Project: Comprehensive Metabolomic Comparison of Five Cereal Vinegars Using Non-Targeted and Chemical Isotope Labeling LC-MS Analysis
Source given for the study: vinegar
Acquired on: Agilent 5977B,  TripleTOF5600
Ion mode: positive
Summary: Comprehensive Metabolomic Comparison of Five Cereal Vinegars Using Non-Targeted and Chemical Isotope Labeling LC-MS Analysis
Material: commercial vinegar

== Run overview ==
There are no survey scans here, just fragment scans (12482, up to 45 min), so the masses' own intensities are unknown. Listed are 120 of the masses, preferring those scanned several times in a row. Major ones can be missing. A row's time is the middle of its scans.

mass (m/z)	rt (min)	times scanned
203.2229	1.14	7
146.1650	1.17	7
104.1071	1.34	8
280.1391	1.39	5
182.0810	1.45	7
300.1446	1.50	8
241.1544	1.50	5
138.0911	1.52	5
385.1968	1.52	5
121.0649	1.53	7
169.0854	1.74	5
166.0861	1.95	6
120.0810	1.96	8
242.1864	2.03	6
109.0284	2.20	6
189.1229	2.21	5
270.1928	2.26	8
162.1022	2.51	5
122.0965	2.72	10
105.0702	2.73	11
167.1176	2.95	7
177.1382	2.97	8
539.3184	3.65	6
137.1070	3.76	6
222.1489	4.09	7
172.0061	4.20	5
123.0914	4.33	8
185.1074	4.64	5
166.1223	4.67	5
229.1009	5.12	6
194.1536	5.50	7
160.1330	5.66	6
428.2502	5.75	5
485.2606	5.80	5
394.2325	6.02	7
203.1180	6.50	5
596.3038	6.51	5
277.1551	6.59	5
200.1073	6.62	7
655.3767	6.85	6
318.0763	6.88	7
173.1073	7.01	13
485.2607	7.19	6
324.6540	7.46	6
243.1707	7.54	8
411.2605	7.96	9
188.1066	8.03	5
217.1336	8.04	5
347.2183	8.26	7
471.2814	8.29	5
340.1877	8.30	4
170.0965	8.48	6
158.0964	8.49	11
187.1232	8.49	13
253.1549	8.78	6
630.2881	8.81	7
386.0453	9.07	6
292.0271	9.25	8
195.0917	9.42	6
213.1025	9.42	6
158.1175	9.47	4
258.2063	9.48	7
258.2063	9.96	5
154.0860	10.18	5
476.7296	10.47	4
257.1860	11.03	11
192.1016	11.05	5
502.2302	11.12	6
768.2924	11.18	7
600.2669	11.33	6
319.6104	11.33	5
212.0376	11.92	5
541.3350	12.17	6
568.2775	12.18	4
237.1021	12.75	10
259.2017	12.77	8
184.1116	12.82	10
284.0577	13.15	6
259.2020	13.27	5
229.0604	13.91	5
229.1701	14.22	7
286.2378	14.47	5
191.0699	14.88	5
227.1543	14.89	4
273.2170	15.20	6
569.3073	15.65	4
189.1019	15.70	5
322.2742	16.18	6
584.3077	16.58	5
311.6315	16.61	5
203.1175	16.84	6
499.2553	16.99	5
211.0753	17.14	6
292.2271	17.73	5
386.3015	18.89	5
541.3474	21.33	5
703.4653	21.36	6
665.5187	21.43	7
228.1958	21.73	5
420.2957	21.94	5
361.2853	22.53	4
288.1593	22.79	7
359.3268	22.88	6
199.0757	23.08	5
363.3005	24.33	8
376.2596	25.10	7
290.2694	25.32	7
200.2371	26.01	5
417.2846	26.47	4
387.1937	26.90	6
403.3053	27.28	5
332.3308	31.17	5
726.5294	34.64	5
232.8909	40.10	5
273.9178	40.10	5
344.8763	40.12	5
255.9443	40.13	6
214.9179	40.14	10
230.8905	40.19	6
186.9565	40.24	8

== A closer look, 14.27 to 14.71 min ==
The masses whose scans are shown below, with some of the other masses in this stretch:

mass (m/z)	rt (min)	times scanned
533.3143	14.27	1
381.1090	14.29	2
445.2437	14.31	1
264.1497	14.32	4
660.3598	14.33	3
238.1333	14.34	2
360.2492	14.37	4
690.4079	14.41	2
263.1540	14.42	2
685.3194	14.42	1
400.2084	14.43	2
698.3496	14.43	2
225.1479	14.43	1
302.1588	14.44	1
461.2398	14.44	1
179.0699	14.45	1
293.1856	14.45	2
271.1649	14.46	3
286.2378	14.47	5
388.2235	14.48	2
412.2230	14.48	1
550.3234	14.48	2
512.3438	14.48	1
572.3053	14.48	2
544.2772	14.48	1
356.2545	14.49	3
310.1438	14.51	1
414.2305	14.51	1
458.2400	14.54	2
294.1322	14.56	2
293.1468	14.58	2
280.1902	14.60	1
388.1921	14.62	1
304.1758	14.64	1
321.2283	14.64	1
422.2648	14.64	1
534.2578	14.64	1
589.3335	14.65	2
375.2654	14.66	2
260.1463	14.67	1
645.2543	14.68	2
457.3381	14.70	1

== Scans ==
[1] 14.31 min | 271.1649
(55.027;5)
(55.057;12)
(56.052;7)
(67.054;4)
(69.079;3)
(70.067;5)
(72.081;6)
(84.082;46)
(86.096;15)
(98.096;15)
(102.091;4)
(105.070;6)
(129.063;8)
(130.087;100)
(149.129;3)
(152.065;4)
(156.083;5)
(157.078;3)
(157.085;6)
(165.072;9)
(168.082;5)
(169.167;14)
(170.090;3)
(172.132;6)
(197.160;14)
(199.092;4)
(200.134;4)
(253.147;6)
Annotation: Likely formula C13H22N2O4 ([M+H]+, ion C13H23N2O4+). Class: Carboxylic acids and derivatives. A better scan would help confirm this.
Peaks:
168.082 = C12H10N+
130.087 = C6H12NO2+
105.070 = C8H9+
98.096 = C6H12N+
86.096 = C5H12N+
84.082 = C5H10N+
72.081 = C4H10N+
67.054 = C5H7+

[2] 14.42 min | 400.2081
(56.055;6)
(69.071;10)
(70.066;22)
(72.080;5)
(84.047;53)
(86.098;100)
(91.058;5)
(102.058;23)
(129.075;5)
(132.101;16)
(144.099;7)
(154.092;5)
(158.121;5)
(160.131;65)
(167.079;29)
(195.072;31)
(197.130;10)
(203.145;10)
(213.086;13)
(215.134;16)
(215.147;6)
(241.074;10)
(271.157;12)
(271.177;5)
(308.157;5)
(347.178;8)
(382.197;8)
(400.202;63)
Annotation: By mass alone: 70.066 C4H8N+, 69.071 C5H9+. Commonly read as 70.066 (proline immonium), though other structures fit.

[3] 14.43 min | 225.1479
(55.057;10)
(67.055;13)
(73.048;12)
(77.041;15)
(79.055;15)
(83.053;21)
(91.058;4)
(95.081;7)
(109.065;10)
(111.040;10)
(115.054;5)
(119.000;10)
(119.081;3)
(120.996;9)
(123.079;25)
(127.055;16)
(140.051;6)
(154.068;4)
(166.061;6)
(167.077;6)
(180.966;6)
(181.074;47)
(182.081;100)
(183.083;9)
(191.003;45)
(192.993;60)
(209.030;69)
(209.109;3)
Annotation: Ion formula probably C13H21O3+. This spectrum alone may not be enough to confirm it. Much of the strong signal is not assigned to this ion.

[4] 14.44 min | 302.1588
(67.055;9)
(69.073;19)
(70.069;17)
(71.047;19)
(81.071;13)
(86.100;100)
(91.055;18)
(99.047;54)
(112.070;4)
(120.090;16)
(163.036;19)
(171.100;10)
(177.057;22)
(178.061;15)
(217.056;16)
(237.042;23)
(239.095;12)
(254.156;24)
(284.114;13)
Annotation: Ion formula probably C14H24NO6+. This spectrum alone may not be enough to confirm it. Much of the strong signal is not assigned to this ion.

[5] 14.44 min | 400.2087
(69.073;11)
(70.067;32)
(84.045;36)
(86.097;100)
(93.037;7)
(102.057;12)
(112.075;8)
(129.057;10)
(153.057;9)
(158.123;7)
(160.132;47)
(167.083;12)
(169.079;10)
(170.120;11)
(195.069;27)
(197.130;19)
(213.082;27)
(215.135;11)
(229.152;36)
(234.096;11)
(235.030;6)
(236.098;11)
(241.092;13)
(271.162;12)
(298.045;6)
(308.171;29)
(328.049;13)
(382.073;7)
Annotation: Mass differences fit C8H13NO5 to 197.130. By mass alone: 86.097 C5H12N+, 84.045 C4H6NO+. Commonly read as 86.097 (leucine or isoleucine immonium), 84.045 (glutamate or glutamine fragment), though other structures fit.

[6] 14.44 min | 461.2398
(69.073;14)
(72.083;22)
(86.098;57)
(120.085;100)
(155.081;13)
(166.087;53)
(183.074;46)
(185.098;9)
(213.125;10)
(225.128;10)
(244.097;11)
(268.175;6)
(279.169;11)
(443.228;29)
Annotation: Ion formula probably C23H33N4O6+.

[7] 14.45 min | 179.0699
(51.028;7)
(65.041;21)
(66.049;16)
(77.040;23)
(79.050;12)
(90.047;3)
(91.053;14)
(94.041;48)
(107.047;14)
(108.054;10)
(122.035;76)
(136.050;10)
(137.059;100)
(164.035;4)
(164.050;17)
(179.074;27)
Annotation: Ion formula probably C10H11O3+. This spectrum alone may not be enough to confirm it.

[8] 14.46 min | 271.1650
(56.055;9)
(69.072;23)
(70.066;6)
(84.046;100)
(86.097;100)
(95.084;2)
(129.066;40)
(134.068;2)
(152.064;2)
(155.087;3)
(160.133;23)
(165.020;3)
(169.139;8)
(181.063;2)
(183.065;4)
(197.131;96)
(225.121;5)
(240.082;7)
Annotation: Likely formula C13H22N2O4 ([M+H]+, ion C13H23N2O4+). Class: Carboxylic acids and derivatives.
Candidates for C13H22N2O4 [M+H]+, with the chance of each:
CCOC(=O)C(NC(=O)C1CCC(=O)N1)C(C)CC (in silico) 21%
other 79%
Peaks:
183.065 = C9H11O4+ loss of C4H12N2
160.133 = C8H18NO2+
129.066 = C5H9N2O2+
86.097 = C5H12N+
84.046 = C4H6NO+
70.066 = C4H8N+

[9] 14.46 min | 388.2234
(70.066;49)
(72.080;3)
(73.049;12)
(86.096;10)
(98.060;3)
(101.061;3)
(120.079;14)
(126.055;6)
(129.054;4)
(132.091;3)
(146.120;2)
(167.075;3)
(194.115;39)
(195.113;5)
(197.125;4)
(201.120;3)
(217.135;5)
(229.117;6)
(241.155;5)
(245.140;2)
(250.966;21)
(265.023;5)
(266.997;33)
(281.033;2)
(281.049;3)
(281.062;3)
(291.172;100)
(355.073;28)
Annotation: By mass alone: 86.096 C5H12N+, 70.066 C4H8N+. Commonly read as 70.066 (proline immonium), though other structures fit. Ranked ion formulas (unconfirmed): C21H30N3O4+, score 0.12.

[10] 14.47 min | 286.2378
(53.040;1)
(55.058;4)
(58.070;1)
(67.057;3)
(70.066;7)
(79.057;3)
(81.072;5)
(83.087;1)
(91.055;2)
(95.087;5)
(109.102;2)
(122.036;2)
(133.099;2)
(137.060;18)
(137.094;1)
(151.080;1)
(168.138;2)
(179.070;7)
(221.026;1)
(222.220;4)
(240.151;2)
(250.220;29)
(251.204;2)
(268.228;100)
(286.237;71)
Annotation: Mass differences fit H2O to 268.228. Ranked ion formulas (unconfirmed): C16H32NO3+, score 0.94. The first would be C16H31NO3 as [M+H]+. Under C16H32NO3+: assigned product ions: 268.228 C16H30NO2+, 137.060 C8H9O2+, 70.066 C4H8N+.

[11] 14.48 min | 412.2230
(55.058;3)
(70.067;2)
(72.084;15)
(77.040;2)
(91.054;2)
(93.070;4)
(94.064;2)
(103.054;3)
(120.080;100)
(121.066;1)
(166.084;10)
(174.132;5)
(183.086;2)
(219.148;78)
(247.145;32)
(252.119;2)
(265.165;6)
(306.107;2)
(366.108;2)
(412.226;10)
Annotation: Likely formula C23H29N3O4 ([M+H]+, ion C23H30N3O4+).
Peaks:
412.226 = C23H30N3O4+ precursor
247.145 = C14H19N2O2+
219.148 = C13H19N2O+
93.070 = C7H9+

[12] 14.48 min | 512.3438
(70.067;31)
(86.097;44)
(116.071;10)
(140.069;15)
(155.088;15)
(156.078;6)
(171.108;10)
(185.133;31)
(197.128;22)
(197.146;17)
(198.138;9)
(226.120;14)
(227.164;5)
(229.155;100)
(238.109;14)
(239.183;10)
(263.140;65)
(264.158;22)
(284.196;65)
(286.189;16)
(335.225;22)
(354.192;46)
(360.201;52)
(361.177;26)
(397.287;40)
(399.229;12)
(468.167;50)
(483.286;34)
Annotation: Ion formula probably C25H46N5O6+.
Peaks:
397.287 = C23H35N5O+•
360.201 = C15H28N4O6+•
354.192 = C18H28NO6+
286.189 = C12H24N5O3+
284.196 = C14H26N3O3+
263.140 = C14H19N2O3+
229.155 = C11H21N2O3+
227.164 = C13H23O3+
226.120 = C10H16N3O3+
197.128 = C10H17N2O2+
185.133 = C14H17+
156.078 = C6H10N3O2+
140.069 = C5H8N4O+•
116.071 = C5H10NO2+
86.097 = C5H12N+

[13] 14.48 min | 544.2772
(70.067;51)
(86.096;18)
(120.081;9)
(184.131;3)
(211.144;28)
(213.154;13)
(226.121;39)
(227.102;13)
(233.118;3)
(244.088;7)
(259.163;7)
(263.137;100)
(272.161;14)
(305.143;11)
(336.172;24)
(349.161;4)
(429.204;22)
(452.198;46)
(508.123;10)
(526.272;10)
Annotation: By mass alone: 120.081 C8H10N+, 86.096 C5H12N+. Commonly read as 86.096 (leucine or isoleucine immonium), though other structures fit.

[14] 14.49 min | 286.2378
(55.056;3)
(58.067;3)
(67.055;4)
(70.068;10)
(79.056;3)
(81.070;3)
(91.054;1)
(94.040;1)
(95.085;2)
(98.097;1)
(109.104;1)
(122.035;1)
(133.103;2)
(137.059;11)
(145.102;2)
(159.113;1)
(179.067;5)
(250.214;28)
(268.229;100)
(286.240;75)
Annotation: Likely formula C16H31NO3 ([M+H]+, ion C16H32NO3+). A better scan would help confirm this.
Candidates for C16H31NO3 [M+H]+, with the chance of each:
CC1NC(CCCCCCCCCC(=O)O)CCC1O (in silico) 17%
other 83%
Peaks:
286.240 = C16H32NO3+ precursor
268.229 = C16H30NO2+ loss of H2O

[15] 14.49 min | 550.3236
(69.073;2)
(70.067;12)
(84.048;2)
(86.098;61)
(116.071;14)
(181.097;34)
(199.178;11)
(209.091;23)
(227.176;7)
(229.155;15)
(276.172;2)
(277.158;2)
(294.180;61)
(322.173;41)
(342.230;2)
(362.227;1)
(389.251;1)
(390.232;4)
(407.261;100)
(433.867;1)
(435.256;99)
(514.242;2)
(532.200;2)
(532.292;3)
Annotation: Likely formula C27H43N5O7 ([M+H]+, ion C27H44N5O7+). Class: Polypeptides.
Candidates for C27H43N5O7 [M+H]+, with the chance of each:
CCC(C)C(NC(=O)C1CCCN1C(=O)C1CCC(=O)N1)C(=O)NC(C(=O)N1CCCC1C(=O)O)C(C)CC (in silico) 11%
other 89%
Peaks:
435.256 = C26H33N3O3+•
322.173 = C11H24N5O6+
229.155 = C11H21N2O3+
227.176 = C12H23N2O2+
181.097 = C9H13N2O2+
116.071 = C5H10NO2+

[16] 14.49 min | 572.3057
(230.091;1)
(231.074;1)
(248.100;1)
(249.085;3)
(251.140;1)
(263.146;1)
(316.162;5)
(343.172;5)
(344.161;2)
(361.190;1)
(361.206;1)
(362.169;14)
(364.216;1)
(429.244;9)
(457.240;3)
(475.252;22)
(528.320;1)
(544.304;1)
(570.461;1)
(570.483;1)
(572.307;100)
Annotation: Comes out with scan 15, and together they fit one molecule, C27H43N5O7, as [M+H]+ there and [M+Na]+ here. The ion is then C27H43N5NaO7+.
Peaks:
572.307 = C27H43N5NaO7+ precursor
528.320 = C26H43N5NaO5+ loss of CO2
475.252 = C22H36N4NaO6+ loss of C5H7NO
364.216 = C12H31N5NaO6+
230.091 = C10H13N3NaO2+

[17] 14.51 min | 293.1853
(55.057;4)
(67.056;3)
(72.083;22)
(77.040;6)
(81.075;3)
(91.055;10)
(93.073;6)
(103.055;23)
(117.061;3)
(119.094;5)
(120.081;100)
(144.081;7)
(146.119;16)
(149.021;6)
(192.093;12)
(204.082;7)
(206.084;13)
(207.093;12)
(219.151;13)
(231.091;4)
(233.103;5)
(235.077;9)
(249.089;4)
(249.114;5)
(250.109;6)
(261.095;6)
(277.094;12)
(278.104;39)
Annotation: Likely formula C16H24N2O3 ([M+H]+, ion C16H25N2O3+).
Peaks:
219.151 = C13H19N2O+ loss of C3H6O2
192.093 = C15H12+•
146.119 = C7H16NO2+
144.081 = C10H10N+
120.081 = C8H10N+
103.055 = C8H7+
91.055 = C7H7+

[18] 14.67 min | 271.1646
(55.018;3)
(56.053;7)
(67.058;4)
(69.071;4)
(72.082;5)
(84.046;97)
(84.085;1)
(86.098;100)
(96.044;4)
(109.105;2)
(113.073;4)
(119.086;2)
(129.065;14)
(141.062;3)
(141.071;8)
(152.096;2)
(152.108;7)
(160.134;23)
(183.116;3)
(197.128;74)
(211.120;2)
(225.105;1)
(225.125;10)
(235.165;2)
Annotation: Likely formula C13H22N2O4 ([M+H]+, ion C13H23N2O4+). Much of the strong signal is not assigned to this ion.

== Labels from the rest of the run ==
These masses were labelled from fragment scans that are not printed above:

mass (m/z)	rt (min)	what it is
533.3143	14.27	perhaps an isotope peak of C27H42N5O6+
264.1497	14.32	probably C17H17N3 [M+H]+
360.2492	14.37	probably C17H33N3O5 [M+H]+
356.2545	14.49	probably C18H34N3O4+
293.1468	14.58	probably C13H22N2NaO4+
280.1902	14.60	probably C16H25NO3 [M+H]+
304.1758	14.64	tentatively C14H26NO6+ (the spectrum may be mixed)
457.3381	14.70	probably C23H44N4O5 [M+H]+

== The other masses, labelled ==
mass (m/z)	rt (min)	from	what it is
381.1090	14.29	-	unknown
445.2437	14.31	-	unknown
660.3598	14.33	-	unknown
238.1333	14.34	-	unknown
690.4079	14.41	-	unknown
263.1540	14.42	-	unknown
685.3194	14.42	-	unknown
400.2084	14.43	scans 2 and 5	unknown
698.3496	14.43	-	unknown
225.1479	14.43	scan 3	tentatively C13H21O3+ (the spectrum may be mixed)
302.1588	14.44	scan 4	tentatively C14H24NO6+ (the spectrum may be mixed)
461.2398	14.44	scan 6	tentatively C23H33N4O6+
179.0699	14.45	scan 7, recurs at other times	tentatively C10H11O3+ (perhaps background, or a peak's tail)
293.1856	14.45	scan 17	probably C16H24N2O3 [M+H]+
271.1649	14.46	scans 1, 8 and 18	probably C13H22N2O4 [M+H]+
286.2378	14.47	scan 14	probably C16H31NO3 [M+H]+
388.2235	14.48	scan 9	unknown
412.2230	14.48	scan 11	probably C23H29N3O4 [M+H]+
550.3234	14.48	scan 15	probably C27H43N5O7 [M+H]+
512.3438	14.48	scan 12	tentatively C25H46N5O6+
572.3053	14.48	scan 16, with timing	probably [M+Na]+ of the molecule that gives 550.3234 (C27H43N5O7)
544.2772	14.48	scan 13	unknown
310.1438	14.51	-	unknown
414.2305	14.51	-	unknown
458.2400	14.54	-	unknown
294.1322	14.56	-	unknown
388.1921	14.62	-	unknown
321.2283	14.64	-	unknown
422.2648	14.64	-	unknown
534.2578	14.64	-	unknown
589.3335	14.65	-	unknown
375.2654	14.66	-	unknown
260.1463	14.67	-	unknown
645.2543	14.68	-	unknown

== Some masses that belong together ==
- At 14.48 min, 2 masses probably come from one molecule, C27H43N5O7: 550.3234 [M+H]+ and 572.3053 [M+Na]+.